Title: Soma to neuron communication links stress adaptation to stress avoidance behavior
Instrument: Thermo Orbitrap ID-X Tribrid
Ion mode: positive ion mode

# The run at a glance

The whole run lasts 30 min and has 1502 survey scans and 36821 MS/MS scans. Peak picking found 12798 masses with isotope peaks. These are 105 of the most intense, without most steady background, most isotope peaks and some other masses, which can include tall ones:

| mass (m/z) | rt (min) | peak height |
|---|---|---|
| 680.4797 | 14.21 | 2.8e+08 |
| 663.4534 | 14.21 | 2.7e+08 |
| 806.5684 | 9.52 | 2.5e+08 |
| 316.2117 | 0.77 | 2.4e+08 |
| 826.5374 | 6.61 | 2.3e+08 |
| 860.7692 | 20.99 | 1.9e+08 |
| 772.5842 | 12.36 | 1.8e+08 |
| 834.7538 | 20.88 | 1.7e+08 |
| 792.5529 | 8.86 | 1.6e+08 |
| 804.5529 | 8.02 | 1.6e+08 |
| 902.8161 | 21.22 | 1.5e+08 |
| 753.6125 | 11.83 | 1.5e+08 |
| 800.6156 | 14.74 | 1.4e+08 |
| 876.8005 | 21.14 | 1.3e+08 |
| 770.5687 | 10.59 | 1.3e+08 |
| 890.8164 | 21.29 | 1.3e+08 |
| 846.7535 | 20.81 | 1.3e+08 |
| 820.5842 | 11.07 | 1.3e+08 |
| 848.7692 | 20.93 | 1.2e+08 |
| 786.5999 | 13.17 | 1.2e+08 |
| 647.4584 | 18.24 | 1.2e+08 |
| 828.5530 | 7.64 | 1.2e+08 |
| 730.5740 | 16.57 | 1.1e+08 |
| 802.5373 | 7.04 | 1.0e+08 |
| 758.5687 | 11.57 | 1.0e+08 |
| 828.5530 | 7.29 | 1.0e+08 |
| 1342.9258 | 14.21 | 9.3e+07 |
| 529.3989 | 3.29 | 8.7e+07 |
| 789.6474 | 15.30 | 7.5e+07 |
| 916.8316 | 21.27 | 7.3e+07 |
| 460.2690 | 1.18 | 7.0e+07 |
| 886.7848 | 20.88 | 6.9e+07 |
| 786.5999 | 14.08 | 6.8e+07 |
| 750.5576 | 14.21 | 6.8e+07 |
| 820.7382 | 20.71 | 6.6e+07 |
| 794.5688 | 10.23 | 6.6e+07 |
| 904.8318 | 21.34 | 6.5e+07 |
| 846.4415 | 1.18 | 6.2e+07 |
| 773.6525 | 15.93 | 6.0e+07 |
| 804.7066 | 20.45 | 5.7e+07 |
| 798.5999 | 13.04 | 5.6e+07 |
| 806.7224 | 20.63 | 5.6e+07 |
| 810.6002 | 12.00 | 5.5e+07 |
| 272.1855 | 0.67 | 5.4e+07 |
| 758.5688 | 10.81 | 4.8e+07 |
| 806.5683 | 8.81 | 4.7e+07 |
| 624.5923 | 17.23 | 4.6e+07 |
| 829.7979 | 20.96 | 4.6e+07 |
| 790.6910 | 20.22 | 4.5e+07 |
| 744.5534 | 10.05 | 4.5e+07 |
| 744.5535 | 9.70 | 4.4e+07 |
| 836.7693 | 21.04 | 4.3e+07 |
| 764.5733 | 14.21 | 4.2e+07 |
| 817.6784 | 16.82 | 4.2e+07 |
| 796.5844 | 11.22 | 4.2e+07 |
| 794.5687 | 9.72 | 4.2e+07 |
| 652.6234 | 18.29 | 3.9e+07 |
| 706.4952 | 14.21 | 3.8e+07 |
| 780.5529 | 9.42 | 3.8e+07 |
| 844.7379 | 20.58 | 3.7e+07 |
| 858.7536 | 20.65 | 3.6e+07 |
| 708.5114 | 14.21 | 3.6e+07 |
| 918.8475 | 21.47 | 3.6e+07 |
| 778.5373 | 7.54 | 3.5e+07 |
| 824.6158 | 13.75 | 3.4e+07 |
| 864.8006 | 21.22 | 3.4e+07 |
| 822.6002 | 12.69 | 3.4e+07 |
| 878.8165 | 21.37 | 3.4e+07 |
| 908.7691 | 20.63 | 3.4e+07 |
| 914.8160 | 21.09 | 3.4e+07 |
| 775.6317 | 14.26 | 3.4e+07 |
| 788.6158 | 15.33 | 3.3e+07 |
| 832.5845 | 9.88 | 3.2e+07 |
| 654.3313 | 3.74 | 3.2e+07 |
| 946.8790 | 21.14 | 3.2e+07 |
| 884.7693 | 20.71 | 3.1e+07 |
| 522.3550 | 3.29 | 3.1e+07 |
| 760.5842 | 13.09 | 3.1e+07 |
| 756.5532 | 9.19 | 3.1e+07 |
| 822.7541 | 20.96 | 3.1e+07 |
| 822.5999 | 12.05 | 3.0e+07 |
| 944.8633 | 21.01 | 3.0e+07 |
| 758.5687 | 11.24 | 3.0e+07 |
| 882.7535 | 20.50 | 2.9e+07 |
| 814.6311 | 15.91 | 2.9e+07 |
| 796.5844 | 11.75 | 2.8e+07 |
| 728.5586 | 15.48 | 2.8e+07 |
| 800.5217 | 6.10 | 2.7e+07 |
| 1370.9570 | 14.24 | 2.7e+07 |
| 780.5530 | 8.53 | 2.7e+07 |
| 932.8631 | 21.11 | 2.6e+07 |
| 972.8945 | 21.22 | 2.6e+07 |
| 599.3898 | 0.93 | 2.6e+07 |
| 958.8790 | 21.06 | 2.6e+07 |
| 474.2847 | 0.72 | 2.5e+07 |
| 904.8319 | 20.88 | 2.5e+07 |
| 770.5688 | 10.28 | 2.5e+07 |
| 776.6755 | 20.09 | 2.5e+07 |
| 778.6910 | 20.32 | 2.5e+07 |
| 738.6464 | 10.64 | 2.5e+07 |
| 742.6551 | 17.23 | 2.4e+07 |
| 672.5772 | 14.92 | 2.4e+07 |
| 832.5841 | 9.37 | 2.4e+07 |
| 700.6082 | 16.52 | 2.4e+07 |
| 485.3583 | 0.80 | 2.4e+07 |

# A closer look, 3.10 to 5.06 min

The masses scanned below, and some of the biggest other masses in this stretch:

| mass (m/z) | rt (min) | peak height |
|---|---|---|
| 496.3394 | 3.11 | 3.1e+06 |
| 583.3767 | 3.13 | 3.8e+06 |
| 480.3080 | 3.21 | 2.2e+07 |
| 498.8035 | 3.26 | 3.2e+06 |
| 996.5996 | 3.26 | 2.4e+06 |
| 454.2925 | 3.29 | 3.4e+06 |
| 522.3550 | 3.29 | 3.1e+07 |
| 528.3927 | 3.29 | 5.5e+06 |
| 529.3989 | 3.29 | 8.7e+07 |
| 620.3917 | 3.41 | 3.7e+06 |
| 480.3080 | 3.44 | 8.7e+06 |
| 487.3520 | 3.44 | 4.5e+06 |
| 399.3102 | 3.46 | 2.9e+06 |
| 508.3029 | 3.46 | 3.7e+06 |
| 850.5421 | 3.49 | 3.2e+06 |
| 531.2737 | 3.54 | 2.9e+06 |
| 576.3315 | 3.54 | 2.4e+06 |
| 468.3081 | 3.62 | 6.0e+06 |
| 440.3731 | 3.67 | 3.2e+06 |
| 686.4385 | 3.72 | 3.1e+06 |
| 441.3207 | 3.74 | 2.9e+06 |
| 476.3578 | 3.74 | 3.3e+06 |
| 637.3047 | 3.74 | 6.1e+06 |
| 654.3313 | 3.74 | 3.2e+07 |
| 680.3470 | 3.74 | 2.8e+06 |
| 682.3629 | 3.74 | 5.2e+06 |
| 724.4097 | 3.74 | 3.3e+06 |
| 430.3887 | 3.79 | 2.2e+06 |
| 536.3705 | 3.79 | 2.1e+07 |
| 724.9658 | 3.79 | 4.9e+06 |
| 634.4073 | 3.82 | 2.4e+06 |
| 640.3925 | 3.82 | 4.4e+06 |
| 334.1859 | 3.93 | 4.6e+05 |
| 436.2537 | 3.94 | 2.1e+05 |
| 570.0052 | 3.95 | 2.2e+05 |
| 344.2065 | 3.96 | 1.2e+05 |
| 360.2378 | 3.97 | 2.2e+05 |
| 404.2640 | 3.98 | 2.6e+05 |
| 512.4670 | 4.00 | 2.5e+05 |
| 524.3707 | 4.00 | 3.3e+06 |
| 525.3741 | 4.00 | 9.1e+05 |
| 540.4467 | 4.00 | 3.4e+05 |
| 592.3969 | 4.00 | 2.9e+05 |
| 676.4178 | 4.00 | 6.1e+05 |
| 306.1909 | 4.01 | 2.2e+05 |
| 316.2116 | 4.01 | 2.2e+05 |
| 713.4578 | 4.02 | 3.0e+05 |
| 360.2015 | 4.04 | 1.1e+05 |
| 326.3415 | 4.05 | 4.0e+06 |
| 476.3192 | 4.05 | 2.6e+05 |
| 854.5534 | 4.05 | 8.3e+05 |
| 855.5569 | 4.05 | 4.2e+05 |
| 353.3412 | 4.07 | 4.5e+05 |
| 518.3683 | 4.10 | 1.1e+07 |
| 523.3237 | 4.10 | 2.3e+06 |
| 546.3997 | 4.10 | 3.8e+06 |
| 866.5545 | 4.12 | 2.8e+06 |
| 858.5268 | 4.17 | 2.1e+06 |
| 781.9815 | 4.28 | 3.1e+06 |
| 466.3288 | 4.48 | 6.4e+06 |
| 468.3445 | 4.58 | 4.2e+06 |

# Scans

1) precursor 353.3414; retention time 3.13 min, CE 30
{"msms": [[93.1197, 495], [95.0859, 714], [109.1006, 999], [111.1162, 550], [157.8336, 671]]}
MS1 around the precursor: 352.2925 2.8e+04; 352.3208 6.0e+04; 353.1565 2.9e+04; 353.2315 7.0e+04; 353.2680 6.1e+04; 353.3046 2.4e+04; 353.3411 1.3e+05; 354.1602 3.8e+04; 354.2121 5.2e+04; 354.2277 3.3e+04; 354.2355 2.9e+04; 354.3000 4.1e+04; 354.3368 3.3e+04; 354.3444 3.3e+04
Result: Best ion formula, uncertain: C23H45O2+. The spectrum may be mixed.
Peak assignments: 111.1162: C8H15+; 109.1006: C8H13+; 95.0859: C7H11+

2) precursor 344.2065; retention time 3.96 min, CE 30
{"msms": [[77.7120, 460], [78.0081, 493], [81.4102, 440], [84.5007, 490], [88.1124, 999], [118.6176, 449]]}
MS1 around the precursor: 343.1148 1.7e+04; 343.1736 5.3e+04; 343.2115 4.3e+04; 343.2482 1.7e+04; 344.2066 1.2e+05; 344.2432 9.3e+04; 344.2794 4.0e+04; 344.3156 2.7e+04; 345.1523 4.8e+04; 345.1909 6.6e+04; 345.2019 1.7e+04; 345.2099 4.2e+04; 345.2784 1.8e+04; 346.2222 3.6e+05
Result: Best ion formula, uncertain: C17H30NO6+. This ion alone may not settle the call. Some main peaks are unassigned, so the spectrum may be mixed. The spectrum may be mixed.

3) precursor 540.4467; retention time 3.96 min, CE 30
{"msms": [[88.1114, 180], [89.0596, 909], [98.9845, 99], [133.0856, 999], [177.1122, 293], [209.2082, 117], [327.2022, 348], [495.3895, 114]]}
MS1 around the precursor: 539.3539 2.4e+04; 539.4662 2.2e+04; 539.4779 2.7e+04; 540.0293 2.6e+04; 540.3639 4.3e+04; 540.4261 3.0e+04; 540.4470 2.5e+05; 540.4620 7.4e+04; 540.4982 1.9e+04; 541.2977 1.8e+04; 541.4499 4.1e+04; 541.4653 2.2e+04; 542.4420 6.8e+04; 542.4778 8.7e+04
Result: [M+NH4]+ of C28H58O8; a weak lead is CCCCCCCCCCCCCCOCCOCCOCCOCCOCCOCCOCCO or something close to it. Likely class: Organooxygen compounds.
Peak assignments: 495.3895: C26H55O8+

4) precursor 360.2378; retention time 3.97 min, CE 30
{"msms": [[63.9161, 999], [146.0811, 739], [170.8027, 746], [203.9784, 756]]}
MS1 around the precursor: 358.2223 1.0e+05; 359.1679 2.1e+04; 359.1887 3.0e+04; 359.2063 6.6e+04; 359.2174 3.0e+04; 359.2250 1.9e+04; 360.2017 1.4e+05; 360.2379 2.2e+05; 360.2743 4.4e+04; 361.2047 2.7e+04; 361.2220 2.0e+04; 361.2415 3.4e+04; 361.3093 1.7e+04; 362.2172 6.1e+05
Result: Best ion formula, uncertain: C18H34NO6+. A better scan would help confirm this. Some main peaks are unassigned, so the spectrum may be mixed.

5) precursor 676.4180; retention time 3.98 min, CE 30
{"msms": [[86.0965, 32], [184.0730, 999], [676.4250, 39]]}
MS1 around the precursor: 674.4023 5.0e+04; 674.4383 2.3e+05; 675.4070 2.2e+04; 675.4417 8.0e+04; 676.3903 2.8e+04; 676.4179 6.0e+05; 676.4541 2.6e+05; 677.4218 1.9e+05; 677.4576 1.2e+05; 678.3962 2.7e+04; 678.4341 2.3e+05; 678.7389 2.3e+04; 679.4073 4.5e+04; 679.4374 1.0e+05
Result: Likely the lipid PC 26:3;O2 (C34H62NO10P, [M+H]+).
Peak assignments: 676.4250: precursor; 184.0730: C5H15NO4P+

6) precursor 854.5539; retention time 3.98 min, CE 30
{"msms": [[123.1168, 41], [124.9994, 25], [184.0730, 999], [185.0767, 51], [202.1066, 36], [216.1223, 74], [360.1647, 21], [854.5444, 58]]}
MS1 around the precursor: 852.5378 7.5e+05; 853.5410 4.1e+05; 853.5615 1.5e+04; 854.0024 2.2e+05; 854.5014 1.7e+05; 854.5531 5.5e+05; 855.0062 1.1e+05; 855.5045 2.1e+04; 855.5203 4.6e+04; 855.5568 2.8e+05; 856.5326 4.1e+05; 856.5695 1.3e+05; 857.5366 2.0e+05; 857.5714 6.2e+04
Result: Best ion formula, uncertain: C46H81NO11P+.
Peak assignments: 854.5444: precursor; 216.1223: C10H18NO4+; 184.0730: C5H15NO4P+; 123.1168: C9H15+

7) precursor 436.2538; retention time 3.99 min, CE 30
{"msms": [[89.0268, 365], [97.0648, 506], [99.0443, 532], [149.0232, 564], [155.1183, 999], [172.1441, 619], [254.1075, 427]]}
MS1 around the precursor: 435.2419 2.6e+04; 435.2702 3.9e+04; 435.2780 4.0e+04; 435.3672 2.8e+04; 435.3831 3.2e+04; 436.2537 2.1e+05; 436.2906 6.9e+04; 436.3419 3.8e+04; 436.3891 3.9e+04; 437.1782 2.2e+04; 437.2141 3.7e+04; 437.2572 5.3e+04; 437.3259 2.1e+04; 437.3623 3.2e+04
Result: Best ion formula, uncertain: C20H38NO9+. This spectrum alone may not be enough to confirm it.

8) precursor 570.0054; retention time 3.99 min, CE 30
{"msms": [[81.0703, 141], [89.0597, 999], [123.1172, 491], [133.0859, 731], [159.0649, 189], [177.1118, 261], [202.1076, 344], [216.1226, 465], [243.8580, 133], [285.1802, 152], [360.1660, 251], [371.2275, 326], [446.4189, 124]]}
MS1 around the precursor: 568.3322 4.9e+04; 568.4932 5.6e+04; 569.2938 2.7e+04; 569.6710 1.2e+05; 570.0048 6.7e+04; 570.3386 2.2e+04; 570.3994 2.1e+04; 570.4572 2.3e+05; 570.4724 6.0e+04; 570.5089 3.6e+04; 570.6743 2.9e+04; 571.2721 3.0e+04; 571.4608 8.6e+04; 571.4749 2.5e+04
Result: Fragments with one fitting formula: 159.0649 C7H11O4+, 133.0859 C6H13O3+, 89.0597 C4H9O2+. Often a marker: 133.0859 (polyethylene glycol unit), 89.0597 (polyethylene glycol unit); isomers are possible. The spectrum may be mixed.

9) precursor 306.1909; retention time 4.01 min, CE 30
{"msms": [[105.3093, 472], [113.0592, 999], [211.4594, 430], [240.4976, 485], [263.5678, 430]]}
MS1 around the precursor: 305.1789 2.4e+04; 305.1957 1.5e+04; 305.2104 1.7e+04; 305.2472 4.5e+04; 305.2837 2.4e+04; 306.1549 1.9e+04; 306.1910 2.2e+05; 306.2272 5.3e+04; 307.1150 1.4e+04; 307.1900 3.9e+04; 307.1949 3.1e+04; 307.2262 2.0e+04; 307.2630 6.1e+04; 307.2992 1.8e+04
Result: Ion formula C14H28NO6+; adduct and structure open. A better scan would help confirm this. Some main peaks are unassigned, so the spectrum may be mixed.

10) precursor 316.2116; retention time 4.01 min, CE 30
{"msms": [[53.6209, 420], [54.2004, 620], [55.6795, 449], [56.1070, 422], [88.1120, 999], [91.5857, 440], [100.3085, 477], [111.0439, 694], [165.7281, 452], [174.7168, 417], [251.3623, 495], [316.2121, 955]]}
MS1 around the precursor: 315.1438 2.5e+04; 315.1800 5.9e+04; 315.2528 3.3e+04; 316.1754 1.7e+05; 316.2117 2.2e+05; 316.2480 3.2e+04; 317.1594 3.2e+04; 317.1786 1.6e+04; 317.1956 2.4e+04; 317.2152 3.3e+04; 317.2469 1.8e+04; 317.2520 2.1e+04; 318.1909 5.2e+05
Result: Ion formula C16H30NO5+; adduct and structure open. A better scan would help confirm this. Some main peaks are unassigned, so the spectrum may be mixed.

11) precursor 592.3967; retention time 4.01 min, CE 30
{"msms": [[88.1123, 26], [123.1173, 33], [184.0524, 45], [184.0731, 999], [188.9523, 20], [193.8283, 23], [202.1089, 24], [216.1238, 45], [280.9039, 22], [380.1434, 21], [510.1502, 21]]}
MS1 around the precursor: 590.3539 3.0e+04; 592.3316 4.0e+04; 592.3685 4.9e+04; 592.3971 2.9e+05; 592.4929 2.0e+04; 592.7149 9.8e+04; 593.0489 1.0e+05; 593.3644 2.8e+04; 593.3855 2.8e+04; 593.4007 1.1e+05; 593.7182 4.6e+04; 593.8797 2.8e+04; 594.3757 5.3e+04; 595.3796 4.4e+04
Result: Likely the lipid PC 22:1 (C30H58NO8P, [M+H]+). The spectrum may be mixed.
Peak assignments: 184.0731: C5H15NO4P+

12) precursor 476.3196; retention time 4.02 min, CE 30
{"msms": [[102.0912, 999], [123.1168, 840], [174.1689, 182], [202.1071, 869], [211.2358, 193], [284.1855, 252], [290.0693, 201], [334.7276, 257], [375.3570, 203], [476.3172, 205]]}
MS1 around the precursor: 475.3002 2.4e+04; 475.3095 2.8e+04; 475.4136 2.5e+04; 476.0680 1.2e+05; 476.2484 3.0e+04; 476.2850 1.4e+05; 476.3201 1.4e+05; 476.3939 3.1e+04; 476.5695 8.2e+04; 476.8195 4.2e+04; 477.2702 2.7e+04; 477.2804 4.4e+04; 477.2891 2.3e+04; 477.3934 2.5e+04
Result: Fragments with one fitting formula: 123.1168 C9H15+, 102.0912 C5H12NO+. The spectrum may be mixed.

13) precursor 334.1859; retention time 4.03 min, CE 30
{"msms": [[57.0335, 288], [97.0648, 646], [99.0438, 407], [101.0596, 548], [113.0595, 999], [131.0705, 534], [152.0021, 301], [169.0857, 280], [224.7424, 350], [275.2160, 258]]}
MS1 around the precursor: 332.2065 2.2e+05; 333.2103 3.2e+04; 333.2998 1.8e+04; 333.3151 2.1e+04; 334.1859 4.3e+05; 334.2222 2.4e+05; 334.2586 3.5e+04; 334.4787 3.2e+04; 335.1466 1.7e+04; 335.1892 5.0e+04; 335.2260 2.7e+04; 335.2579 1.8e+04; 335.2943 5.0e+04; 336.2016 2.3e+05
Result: C15H28NO7+; most likely C15H24O7 as [M+NH4]+. No structure assigned. A better scan would help confirm this.
Peak assignments: 169.0857: C9H13O3+; 131.0705: C6H11O3+; 113.0595: C6H9O2+; 101.0596: C5H9O2+; 99.0438: C5H7O2+; 97.0648: C6H9O+; 57.0335: C3H5O+

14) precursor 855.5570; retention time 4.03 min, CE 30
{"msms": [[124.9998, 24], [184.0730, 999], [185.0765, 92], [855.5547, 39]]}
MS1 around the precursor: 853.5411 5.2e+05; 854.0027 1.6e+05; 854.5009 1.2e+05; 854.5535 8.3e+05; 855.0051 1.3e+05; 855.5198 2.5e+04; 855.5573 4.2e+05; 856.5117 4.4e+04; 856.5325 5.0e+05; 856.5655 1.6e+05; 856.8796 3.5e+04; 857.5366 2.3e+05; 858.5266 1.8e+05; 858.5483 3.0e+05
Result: Best ion formula, uncertain: C46H81NO11P+. What was isolated is the M+1 isotope of that ion.

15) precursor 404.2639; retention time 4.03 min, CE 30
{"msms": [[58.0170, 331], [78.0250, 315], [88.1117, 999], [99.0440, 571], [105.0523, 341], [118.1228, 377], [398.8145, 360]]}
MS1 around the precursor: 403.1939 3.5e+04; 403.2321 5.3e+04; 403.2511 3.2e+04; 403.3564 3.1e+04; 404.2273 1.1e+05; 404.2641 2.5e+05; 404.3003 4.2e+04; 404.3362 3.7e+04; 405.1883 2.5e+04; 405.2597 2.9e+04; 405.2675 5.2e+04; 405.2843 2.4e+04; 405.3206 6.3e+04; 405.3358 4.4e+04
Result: Best ion formula, uncertain: C20H38NO7+. A better scan would help confirm this.
Peak assignments: 118.1228: C6H16NO+; 99.0440: C5H7O2+; 88.1117: C5H14N+

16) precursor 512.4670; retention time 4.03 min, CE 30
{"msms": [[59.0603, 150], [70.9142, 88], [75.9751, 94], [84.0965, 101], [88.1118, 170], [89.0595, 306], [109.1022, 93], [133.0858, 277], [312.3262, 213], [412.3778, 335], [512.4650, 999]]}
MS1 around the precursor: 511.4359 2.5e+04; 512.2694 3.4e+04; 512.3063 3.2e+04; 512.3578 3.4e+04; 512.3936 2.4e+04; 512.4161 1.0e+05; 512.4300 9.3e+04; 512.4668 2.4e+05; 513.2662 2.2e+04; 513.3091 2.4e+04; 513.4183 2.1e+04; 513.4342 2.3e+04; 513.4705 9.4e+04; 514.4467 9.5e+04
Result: Best ion formula, uncertain: C31H62NO4+. The spectrum may be mixed.
Peak assignments: 512.4650: precursor; 412.3778: C25H50NO3+; 312.3262: C20H42NO+; 88.1118: C5H14N+

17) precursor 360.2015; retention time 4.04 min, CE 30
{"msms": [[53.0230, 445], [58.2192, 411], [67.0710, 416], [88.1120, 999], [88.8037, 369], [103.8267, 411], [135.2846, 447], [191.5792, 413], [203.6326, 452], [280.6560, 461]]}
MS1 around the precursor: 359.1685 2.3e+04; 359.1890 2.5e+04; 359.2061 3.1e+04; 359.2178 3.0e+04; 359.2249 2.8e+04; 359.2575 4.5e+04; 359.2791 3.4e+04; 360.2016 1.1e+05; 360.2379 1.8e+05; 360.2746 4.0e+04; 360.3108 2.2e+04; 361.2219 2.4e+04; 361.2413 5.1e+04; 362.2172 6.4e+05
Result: Best ion formula, uncertain: C17H30NO7+. This ion alone may not settle the call. Some main peaks are unassigned, so the spectrum may be mixed. The spectrum may be mixed.

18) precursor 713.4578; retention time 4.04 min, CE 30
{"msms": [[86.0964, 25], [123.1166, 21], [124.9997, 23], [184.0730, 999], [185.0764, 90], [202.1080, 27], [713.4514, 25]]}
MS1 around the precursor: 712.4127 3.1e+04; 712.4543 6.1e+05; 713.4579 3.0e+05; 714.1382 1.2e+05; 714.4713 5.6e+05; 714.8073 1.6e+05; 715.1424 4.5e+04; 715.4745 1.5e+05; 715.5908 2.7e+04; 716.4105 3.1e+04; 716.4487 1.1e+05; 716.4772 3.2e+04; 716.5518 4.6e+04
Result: A weak lead: PS O-32:5, C38H66NO9P, [M+H]+. What was isolated is the M+1 isotope of that ion.

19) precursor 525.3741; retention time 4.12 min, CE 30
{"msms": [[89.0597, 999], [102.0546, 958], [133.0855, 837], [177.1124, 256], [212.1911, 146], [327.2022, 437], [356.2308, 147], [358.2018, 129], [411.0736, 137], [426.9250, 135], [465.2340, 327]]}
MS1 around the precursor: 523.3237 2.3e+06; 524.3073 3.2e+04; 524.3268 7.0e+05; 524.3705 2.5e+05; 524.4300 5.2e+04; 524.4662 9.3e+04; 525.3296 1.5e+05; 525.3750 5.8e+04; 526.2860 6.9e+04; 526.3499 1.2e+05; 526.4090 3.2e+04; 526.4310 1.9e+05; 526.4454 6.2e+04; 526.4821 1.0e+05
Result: Ion formula C26H55NO7P+; adduct and structure open. Likely class: Glycerophospholipids. What was isolated is the M+1 isotope of that ion. The spectrum may be mixed.

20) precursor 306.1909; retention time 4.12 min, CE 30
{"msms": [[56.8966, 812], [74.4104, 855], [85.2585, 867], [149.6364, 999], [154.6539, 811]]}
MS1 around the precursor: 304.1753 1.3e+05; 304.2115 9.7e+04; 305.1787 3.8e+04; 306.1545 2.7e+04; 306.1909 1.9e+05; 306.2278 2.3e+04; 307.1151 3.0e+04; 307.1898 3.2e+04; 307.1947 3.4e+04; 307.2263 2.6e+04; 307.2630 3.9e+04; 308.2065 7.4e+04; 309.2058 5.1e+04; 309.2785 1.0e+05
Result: Best ion formula, uncertain: C14H28NO6+. A better scan would help confirm this. Some main peaks are unassigned, so the spectrum may be mixed.

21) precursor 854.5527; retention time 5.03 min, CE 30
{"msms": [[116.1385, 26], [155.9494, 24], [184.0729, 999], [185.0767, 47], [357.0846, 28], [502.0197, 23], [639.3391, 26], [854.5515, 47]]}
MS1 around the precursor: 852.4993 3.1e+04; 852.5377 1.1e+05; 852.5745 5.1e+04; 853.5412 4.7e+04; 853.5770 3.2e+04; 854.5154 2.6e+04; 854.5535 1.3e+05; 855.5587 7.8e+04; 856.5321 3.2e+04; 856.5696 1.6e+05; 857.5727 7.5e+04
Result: Best ion formula, uncertain: C46H81NO11P+.
Peak assignments: 854.5515: precursor; 184.0729: C5H15NO4P+
Ranked candidates for C46H80NO11P [M+H]+: PC(18:4(6Z,9Z,12Z,15Z)/PGF1alpha), CCC=CCC=CCC=CCC=CCCCCC(=O)OCC(COP(=O)([O-])OCC[N+](C)(C)C)OC(=O)CCCCCCC1C(O)CC(O)C1C=CC(O)CCCCC, p=0.10; something else, p=0.90

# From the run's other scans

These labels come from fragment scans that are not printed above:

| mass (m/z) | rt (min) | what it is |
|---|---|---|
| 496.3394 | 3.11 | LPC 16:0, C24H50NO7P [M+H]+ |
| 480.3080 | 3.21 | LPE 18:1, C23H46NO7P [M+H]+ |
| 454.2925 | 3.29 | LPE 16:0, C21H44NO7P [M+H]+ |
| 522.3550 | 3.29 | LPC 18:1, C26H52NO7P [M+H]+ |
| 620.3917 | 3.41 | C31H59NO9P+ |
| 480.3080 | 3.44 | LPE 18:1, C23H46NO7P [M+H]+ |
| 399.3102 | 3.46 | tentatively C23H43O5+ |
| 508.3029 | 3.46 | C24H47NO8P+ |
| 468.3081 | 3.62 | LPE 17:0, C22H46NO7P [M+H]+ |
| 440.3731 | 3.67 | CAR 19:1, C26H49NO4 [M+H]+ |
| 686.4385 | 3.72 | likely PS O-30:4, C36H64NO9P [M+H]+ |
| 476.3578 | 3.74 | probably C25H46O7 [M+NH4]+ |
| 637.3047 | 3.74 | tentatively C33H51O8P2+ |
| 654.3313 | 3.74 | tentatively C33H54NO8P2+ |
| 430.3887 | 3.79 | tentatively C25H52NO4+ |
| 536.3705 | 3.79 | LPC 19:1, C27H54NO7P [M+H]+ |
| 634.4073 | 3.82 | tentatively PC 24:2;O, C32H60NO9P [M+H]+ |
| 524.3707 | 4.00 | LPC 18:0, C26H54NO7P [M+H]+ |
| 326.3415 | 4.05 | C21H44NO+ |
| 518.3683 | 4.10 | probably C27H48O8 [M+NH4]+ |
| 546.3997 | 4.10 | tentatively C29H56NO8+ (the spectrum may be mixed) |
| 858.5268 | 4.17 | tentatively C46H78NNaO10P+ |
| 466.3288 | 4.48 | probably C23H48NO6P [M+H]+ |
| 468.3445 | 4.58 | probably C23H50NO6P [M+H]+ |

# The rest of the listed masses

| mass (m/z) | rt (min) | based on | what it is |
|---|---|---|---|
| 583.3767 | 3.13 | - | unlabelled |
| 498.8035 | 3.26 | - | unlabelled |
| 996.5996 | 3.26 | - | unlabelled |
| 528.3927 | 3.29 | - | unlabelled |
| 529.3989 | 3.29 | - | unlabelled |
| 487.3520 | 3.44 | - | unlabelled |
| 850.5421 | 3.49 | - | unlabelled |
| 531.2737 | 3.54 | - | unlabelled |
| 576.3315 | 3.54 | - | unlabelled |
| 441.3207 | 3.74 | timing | probably [M+H-H2O]+ of the molecule that gives 476.3578 (C25H46O7) |
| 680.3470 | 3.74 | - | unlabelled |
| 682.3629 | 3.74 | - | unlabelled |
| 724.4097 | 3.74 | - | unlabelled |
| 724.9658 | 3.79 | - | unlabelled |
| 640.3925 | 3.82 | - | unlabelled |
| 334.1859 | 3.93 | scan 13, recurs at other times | probably C15H24O7 [M+NH4]+ (perhaps background, or a peak's tail) |
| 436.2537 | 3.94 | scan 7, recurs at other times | tentatively C20H38NO9+ (perhaps background, or a peak's tail) |
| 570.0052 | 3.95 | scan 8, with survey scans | probably an isotope peak of 569.6709 |
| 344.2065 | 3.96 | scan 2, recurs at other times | tentatively C17H30NO6+ (the spectrum may be mixed) (perhaps background, or a peak's tail) |
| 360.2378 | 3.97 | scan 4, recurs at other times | tentatively C18H34NO6+ (the spectrum may be mixed) (perhaps background, or a peak's tail) |
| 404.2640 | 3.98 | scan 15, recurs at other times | tentatively C20H38NO7+ (perhaps background, or a peak's tail) |
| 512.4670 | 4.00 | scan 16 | tentatively C31H62NO4+ (the spectrum may be mixed) |
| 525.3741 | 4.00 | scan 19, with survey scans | probably an isotope peak of 524.3707 |
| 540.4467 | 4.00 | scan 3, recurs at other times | tentatively CCCCCCCCCCCCCCOCCOCCOCCOCCOCCOCCOCCO or an isomer, C28H58O8 [M+NH4]+, usually a lab contaminant (perhaps background, or a peak's tail) |
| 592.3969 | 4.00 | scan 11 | likely PC 22:1, C30H58NO8P [M+H]+ (the spectrum may be mixed) |
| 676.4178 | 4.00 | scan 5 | likely PC 26:3;O2, C34H62NO10P [M+H]+ |
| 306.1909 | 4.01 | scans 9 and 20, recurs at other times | probably C14H28NO6+ (the spectrum may be mixed) (perhaps background, or a peak's tail) |
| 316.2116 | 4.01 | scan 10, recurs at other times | probably C16H30NO5+ (the spectrum may be mixed) (perhaps background, or a peak's tail) |
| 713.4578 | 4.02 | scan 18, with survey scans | probably an isotope peak of 712.4543 |
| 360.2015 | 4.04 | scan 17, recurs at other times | tentatively C17H30NO7+ (the spectrum may be mixed) (perhaps background, or a peak's tail) |
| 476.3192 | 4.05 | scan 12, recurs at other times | unlabelled (perhaps background, or a peak's tail) |
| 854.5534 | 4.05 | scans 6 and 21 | tentatively C46H81NO11P+ |
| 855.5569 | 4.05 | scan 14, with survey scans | probably an isotope peak of 854.5534 |
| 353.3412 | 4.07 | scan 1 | tentatively C23H45O2+ (the spectrum may be mixed) |
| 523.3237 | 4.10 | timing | probably [M+Na]+ of the molecule that gives 518.3683 (C27H48O8) |
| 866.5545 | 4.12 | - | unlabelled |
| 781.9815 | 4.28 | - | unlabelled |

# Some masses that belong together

- At 3.74 min, 2 masses probably come from one molecule, C25H46O7: 476.3578 [M+NH4]+ and 441.3207 [M+H-H2O]+.
- At 4.10 min, 2 masses probably come from one molecule, C27H48O8: 518.3683 [M+NH4]+ and 523.3237 [M+Na]+.